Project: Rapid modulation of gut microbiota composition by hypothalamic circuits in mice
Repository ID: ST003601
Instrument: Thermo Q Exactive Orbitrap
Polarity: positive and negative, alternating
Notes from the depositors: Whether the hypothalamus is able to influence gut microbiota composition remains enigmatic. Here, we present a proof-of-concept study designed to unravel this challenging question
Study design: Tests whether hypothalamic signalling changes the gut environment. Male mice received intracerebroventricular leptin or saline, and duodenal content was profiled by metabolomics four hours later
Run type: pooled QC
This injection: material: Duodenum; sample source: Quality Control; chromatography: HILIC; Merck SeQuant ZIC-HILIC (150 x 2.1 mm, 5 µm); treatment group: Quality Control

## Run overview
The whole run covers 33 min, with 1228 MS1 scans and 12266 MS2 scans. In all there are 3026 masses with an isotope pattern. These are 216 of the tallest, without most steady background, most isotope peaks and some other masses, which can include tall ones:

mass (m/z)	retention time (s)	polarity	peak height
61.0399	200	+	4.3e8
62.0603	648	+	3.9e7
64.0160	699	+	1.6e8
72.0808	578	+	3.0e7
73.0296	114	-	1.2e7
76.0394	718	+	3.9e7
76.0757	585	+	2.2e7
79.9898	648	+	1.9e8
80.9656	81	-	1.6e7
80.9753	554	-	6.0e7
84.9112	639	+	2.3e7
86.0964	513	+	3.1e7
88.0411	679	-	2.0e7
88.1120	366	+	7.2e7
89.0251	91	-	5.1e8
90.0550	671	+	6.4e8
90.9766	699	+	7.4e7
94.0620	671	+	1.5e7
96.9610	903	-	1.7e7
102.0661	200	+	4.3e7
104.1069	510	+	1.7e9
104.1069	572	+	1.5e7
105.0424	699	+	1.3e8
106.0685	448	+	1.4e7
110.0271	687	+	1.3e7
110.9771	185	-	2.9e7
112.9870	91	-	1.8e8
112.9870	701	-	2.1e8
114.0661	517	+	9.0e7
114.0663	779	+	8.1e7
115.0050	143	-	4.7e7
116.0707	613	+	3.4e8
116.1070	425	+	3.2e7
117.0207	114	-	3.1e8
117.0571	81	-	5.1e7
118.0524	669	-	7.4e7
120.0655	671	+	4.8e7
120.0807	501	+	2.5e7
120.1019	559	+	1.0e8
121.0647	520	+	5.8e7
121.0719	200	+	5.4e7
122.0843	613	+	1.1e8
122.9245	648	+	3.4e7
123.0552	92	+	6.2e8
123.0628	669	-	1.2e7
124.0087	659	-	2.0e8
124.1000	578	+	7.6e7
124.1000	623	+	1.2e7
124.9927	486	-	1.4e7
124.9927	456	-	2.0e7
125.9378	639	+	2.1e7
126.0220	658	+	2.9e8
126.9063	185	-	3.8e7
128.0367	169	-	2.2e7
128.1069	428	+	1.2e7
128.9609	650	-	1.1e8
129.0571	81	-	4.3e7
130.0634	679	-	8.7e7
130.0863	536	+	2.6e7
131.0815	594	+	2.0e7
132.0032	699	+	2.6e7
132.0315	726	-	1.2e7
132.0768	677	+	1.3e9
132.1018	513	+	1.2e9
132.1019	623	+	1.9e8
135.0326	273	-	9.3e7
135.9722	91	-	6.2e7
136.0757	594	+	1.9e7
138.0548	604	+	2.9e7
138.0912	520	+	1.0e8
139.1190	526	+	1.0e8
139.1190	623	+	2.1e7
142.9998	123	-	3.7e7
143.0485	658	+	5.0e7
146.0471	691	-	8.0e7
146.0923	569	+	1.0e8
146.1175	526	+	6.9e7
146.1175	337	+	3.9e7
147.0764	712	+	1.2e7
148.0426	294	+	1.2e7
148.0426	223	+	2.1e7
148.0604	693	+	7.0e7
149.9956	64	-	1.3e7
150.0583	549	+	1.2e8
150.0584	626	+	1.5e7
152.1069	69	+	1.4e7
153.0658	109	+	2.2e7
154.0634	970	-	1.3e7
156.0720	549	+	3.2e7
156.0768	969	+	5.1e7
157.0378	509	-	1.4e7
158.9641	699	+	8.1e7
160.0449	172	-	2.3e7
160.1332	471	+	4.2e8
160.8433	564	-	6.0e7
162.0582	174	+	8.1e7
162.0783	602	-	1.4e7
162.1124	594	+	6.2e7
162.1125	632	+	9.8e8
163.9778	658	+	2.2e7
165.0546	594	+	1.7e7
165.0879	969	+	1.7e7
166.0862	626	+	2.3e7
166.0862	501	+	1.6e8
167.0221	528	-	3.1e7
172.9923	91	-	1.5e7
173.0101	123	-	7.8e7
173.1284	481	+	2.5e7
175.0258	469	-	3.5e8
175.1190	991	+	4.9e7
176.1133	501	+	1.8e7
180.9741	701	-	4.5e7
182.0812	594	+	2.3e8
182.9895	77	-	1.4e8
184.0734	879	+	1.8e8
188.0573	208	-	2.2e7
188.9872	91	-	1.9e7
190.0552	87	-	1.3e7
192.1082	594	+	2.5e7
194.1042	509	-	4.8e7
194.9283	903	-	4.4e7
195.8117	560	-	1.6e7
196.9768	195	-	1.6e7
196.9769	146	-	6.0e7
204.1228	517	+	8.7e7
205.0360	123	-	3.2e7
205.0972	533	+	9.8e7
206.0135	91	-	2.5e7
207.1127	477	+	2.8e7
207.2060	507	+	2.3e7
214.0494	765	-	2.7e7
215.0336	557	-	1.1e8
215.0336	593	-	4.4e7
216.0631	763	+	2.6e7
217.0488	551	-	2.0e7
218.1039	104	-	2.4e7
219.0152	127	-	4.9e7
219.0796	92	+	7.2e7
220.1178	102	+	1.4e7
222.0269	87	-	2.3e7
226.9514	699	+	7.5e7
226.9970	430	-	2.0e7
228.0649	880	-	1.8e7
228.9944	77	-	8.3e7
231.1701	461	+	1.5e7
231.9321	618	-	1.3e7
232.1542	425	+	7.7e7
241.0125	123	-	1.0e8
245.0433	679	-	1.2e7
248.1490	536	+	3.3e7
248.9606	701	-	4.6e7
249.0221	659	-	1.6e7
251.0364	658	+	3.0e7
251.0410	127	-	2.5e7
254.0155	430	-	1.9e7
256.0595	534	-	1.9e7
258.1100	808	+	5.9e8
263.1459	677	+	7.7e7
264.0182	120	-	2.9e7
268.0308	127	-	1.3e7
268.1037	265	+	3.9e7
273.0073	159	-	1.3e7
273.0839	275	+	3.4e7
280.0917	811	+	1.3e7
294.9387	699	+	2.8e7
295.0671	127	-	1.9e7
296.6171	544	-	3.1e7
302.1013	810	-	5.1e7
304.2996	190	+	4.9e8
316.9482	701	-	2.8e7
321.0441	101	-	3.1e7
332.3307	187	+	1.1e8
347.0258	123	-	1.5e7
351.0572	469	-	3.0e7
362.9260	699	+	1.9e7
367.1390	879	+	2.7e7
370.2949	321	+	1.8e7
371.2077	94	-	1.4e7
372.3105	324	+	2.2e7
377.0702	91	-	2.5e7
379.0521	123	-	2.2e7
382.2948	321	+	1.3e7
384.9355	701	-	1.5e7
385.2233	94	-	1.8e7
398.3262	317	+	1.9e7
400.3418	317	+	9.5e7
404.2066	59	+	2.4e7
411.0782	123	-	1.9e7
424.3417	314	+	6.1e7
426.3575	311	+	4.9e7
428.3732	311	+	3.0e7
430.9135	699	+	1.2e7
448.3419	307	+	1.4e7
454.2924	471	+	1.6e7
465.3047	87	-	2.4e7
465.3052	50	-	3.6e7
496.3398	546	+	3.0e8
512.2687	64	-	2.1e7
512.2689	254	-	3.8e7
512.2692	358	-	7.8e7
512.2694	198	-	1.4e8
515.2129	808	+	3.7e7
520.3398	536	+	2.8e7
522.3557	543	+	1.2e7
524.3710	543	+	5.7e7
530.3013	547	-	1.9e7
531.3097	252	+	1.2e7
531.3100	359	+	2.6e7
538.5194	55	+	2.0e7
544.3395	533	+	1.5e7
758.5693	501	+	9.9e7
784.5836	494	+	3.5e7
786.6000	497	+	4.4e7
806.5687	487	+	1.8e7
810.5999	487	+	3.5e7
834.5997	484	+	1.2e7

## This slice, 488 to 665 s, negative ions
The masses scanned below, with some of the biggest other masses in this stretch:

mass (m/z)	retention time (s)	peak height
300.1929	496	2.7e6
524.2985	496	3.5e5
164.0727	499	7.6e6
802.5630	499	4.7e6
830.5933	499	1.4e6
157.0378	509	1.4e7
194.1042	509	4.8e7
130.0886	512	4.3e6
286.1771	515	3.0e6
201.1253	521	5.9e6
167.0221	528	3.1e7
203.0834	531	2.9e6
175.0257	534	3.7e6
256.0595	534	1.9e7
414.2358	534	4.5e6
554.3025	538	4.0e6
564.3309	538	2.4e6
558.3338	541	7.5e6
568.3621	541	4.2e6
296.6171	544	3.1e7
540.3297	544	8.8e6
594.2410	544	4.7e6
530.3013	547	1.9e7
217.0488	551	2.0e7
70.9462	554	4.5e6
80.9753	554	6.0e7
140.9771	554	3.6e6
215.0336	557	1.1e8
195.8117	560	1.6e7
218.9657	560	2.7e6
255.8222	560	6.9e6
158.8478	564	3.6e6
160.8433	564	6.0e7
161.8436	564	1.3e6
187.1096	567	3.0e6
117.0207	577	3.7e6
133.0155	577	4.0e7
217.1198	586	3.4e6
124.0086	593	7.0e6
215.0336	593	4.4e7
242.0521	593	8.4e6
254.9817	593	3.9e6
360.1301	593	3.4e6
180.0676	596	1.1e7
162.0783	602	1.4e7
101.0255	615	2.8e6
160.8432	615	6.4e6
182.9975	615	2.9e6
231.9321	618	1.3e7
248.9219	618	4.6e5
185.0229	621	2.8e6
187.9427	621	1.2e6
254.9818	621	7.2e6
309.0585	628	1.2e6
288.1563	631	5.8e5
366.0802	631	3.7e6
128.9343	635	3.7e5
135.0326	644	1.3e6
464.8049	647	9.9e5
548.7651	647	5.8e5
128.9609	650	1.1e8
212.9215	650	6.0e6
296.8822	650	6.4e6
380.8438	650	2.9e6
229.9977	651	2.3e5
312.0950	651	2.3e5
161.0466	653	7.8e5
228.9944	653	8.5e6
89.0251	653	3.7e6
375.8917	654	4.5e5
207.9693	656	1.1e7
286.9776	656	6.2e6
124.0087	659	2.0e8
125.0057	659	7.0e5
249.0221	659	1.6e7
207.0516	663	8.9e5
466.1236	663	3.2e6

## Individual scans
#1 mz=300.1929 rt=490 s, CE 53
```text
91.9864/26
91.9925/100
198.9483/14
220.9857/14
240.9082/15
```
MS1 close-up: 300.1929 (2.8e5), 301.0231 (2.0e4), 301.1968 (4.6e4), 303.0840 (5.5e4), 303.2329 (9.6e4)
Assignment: The ion is C14H26N3O4-. This scan alone may not settle the call. Much of the strong signal is not assigned to this ion.

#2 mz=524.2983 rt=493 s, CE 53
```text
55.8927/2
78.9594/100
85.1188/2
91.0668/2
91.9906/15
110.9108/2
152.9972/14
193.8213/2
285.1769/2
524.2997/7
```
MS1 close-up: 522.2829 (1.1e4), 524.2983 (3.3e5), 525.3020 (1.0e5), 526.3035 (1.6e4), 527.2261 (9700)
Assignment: Best ion formula, uncertain: C24H47NO9P-.
Assigned peaks:
524.2997 precursor
78.9594 O3P-

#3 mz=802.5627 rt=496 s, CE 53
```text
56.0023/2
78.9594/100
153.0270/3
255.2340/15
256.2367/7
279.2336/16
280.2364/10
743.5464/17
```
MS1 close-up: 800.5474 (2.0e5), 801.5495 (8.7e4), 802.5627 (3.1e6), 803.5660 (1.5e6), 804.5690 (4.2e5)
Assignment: C43H81NO10P-; most likely C42H80NO8P as [M+HCOO]-. No structure assigned. Likely class: Glycerophospholipids. This scan alone may not settle the call.
Assigned peaks:
743.5464 C41H78NO8P-•
279.2336 C18H31O2-
255.2340 C16H31O2-
78.9594 O3P-

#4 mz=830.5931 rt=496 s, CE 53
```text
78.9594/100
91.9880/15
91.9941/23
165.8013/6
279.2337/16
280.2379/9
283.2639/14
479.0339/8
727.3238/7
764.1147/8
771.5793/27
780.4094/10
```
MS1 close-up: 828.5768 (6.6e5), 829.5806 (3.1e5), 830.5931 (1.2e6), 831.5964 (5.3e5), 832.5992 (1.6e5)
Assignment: Best ion formula, uncertain: C45H85NO10P-. This scan alone may not settle the call.
Assigned peaks:
771.5793 C43H82NO8P-•
283.2639 C18H35O2-
279.2337 C18H31O2-
78.9594 O3P-

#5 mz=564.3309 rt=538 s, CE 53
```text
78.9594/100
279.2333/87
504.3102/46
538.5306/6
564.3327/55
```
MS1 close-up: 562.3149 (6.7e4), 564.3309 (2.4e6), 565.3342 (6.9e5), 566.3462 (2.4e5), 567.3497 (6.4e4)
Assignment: C27H51NO9P-; most likely C26H50NO7P as [M+HCOO]-. No structure assigned. Likely class: Glycerophospholipids.
Assigned peaks:
564.3327 precursor
504.3102 C25H47NO7P- loss of C2H4O2
279.2333 C18H31O2-
78.9594 O3P-

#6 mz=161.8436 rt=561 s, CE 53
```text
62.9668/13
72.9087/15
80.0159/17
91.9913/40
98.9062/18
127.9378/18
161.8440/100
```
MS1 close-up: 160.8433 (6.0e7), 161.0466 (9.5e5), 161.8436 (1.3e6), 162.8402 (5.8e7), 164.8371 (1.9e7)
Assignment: Likely inorganic or metal-containing ion.

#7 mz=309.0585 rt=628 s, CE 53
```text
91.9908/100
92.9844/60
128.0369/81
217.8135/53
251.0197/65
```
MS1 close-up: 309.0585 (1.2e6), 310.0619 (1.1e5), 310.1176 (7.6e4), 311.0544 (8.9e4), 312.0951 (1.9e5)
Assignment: The ion is C10H17N2O5S2-. This scan alone may not settle the call.

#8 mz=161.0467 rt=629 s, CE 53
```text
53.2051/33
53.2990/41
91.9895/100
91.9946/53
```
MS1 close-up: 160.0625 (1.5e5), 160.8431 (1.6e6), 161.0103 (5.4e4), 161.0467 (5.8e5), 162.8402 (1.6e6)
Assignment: Best ion formula, uncertain: C7H5N4O-. This ion alone may not settle the call. The spectrum may be mixed.

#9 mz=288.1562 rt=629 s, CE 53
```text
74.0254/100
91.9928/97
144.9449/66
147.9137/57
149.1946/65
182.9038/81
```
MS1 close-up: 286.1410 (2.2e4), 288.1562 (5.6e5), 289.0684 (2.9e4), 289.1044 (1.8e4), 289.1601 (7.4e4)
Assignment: Best ion formula, uncertain: C12H22N3O5-. This scan alone may not settle the call. Much of the strong signal is not assigned to this ion.

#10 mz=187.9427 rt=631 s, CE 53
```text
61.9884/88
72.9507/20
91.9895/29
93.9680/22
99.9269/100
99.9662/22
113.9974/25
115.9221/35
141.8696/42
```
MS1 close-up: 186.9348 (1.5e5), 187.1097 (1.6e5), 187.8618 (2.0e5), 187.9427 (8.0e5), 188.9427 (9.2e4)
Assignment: Likely inorganic or metal-containing ion.

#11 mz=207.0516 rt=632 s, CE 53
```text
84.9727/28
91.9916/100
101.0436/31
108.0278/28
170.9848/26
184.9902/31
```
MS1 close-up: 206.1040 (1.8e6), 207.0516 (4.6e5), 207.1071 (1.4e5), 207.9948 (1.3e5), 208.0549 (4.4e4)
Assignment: Best ion formula, uncertain: C7H11O7-. This scan alone may not settle the call. Much of the strong signal is not assigned to this ion.

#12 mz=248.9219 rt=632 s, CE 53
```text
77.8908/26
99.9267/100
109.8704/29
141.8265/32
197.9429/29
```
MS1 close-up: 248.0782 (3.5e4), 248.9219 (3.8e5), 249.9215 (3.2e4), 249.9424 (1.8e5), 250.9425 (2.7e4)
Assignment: Likely inorganic or metal-containing ion.

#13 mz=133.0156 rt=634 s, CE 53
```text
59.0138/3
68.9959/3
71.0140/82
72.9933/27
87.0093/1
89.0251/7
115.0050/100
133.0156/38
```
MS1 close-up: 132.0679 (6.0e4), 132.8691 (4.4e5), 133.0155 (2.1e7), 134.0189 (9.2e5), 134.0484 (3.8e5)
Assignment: Best ion formula, uncertain: C5HN4O-. This scan alone may not settle the call.

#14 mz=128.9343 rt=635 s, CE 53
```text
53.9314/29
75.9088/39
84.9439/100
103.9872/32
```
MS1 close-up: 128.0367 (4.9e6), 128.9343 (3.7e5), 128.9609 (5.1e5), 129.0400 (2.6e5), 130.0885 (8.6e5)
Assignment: Likely inorganic or metal-containing ion. The spectrum may be mixed.

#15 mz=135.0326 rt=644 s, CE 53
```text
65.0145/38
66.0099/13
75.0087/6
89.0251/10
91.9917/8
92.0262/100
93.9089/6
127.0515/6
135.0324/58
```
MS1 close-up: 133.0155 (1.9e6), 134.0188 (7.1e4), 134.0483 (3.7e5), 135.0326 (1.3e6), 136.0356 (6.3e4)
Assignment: Neutral losses: HNCO to 92.0262.

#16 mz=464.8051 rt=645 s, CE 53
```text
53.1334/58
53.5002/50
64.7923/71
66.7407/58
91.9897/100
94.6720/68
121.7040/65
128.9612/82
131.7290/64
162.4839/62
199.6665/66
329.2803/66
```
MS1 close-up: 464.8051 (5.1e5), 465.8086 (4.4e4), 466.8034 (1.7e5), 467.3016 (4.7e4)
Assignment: Likely inorganic or metal-containing ion. This scan alone may not settle the call.

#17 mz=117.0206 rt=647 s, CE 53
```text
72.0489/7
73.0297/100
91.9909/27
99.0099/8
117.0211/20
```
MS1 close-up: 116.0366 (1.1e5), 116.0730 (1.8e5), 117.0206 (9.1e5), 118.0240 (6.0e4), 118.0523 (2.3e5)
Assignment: The ion is C5HN4-. This ion alone may not settle the call.

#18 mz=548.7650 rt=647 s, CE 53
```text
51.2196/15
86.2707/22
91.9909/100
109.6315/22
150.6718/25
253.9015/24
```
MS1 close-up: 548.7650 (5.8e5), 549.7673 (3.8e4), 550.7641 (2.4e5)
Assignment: Likely inorganic or metal-containing ion. This scan alone may not settle the call.

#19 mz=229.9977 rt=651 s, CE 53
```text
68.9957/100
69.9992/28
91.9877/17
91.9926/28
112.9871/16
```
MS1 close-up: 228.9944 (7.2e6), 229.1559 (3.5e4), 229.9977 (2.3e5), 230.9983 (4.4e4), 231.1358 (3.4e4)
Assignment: Best ion formula, uncertain: C4H3F6O4-. The selected precursor is its M+1 isotope peak.

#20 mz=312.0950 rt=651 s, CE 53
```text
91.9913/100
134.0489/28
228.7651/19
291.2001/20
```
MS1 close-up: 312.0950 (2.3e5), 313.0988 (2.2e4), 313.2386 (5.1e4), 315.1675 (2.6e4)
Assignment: [M+HCOO]- of C10H13N5O4; best candidate, uncertain: Adenosine, Nc1ncnc2c1ncn2C1OC(CO)C(O)C1O. This scan alone may not settle the call.
Assigned peaks:
134.0489 C7H6N2O-•
Structure candidates for C10H13N5O4 [M+HCOO]-, most likely first:
Adenosine, Nc1ncnc2c1ncn2C1OC(CO)C(O)C1O: 0.64
none of these: 0.36

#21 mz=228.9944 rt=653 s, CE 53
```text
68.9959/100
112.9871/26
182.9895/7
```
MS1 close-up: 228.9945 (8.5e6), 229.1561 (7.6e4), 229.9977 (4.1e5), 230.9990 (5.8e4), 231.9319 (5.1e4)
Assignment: Best ion formula, uncertain: C4H3F6O4-.
Assigned peaks:
182.9895 C3HF6O2- loss of CH2O2
68.9959 CF3-

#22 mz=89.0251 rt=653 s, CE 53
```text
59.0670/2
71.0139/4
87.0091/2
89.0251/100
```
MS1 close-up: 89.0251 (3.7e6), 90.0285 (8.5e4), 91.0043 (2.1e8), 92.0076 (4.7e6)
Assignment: C3H5O3-; most likely C3H6O3 as [M-H]-. No structure assigned.

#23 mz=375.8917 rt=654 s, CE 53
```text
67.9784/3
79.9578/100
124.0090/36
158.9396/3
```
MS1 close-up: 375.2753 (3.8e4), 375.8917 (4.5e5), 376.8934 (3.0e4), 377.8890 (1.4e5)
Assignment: Likely inorganic or metal-containing ion.

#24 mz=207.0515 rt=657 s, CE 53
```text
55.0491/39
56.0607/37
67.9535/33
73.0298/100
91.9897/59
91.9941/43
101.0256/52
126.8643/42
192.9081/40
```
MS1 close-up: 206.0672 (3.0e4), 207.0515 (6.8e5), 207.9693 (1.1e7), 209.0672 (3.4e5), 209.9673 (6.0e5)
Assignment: The ion is C7H11O7-. This scan alone may not settle the call. Much of the strong signal is not assigned to this ion.

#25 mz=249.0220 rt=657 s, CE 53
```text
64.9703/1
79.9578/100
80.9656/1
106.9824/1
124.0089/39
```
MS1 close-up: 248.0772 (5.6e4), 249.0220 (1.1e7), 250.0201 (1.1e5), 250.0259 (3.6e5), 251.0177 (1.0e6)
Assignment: Likely calcium adduct ion: CaC12H7N3O-.

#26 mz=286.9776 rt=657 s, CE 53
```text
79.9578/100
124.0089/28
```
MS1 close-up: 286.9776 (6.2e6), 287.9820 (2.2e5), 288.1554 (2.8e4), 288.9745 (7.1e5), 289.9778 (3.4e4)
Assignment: Likely inorganic or metal-containing ion. This scan alone may not settle the call.

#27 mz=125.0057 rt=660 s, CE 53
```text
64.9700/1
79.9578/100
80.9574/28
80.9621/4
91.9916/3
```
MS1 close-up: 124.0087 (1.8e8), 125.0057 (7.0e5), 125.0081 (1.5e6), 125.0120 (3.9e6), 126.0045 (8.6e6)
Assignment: Likely inorganic or metal-containing ion. The spectrum may be mixed.

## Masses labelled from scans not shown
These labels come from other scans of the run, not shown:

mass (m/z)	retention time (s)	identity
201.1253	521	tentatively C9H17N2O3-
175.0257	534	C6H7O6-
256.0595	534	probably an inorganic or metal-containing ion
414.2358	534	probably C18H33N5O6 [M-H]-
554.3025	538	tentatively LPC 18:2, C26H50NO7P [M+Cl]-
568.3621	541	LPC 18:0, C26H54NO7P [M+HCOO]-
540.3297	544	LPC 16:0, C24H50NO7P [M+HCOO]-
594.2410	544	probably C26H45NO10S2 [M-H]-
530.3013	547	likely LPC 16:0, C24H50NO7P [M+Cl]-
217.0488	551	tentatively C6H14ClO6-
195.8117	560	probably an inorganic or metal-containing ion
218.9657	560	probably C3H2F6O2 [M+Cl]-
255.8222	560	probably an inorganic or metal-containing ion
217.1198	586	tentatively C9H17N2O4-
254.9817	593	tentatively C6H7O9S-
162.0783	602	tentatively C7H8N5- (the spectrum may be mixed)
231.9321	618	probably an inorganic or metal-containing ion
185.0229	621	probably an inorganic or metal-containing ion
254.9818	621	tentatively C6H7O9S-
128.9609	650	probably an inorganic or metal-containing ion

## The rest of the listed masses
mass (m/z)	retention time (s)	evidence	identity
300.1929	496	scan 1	probably C14H26N3O4- (the spectrum may be mixed)
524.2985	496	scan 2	tentatively C24H47NO9P-
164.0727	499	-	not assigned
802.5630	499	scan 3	probably C42H80NO8P [M+HCOO]-
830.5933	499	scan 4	tentatively C45H85NO10P-
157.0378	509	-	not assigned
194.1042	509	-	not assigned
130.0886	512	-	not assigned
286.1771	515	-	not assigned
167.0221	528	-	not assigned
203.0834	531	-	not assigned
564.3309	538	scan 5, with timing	probably [M+HCOO]- of the molecule that gives 554.3025 (tentatively LPC 18:2)
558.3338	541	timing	probably [M+Cl]- of the molecule that gives 568.3621 (LPC 18:0)
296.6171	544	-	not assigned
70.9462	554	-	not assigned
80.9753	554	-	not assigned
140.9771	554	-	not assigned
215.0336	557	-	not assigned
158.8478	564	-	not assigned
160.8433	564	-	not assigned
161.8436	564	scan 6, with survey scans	probably an isotope peak of 160.8433
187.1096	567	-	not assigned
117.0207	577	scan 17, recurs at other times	probably C5HN4- (perhaps background, or a peak's tail)
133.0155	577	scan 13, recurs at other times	tentatively C5HN4O- (perhaps background, or a peak's tail)
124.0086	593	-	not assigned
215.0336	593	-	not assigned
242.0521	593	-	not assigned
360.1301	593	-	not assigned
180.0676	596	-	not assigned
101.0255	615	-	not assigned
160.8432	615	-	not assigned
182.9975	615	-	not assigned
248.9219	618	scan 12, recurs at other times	probably an inorganic or metal-containing ion (perhaps background, or a peak's tail)
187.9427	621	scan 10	probably an inorganic or metal-containing ion
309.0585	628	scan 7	probably C10H17N2O5S2-
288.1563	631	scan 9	tentatively C12H22N3O5- (the spectrum may be mixed)
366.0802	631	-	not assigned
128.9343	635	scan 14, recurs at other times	probably an inorganic or metal-containing ion (perhaps background, or a peak's tail)
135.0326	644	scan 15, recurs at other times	not assigned (perhaps background, or a peak's tail)
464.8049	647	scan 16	probably an inorganic or metal-containing ion
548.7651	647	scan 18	probably an inorganic or metal-containing ion
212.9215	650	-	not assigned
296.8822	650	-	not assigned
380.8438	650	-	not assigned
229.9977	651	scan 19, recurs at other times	perhaps an isotope peak of C4H3F6O4- (perhaps background, or a peak's tail)
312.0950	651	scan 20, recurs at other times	tentatively Adenosine, C10H13N5O4 [M+HCOO]- (perhaps background, or a peak's tail)
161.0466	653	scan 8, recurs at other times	tentatively C7H5N4O- (the spectrum may be mixed) (perhaps background, or a peak's tail)
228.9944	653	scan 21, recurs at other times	tentatively C4H3F6O4- (perhaps background, or a peak's tail)
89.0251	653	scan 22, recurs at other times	probably C3H6O3 [M-H]- (perhaps background, or a peak's tail)
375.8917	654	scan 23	probably an inorganic or metal-containing ion
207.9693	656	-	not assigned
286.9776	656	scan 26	probably an inorganic or metal-containing ion
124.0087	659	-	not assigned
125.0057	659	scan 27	probably an inorganic or metal-containing ion
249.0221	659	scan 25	probably a calcium adduct ion
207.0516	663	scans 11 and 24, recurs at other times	tentatively C7H11O7- (the spectrum may be mixed) (perhaps background, or a peak's tail)
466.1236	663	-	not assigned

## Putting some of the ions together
- At 538 s, 2 masses probably come from one molecule, tentatively LPC 18:2 (C26H50NO7P): 554.3025 [M+Cl]- and 564.3309 [M+HCOO]-.
- At 541 s, 2 masses probably come from one molecule, LPC 18:0 (C26H54NO7P): 568.3621 [M+HCOO]- and 558.3338 [M+Cl]-.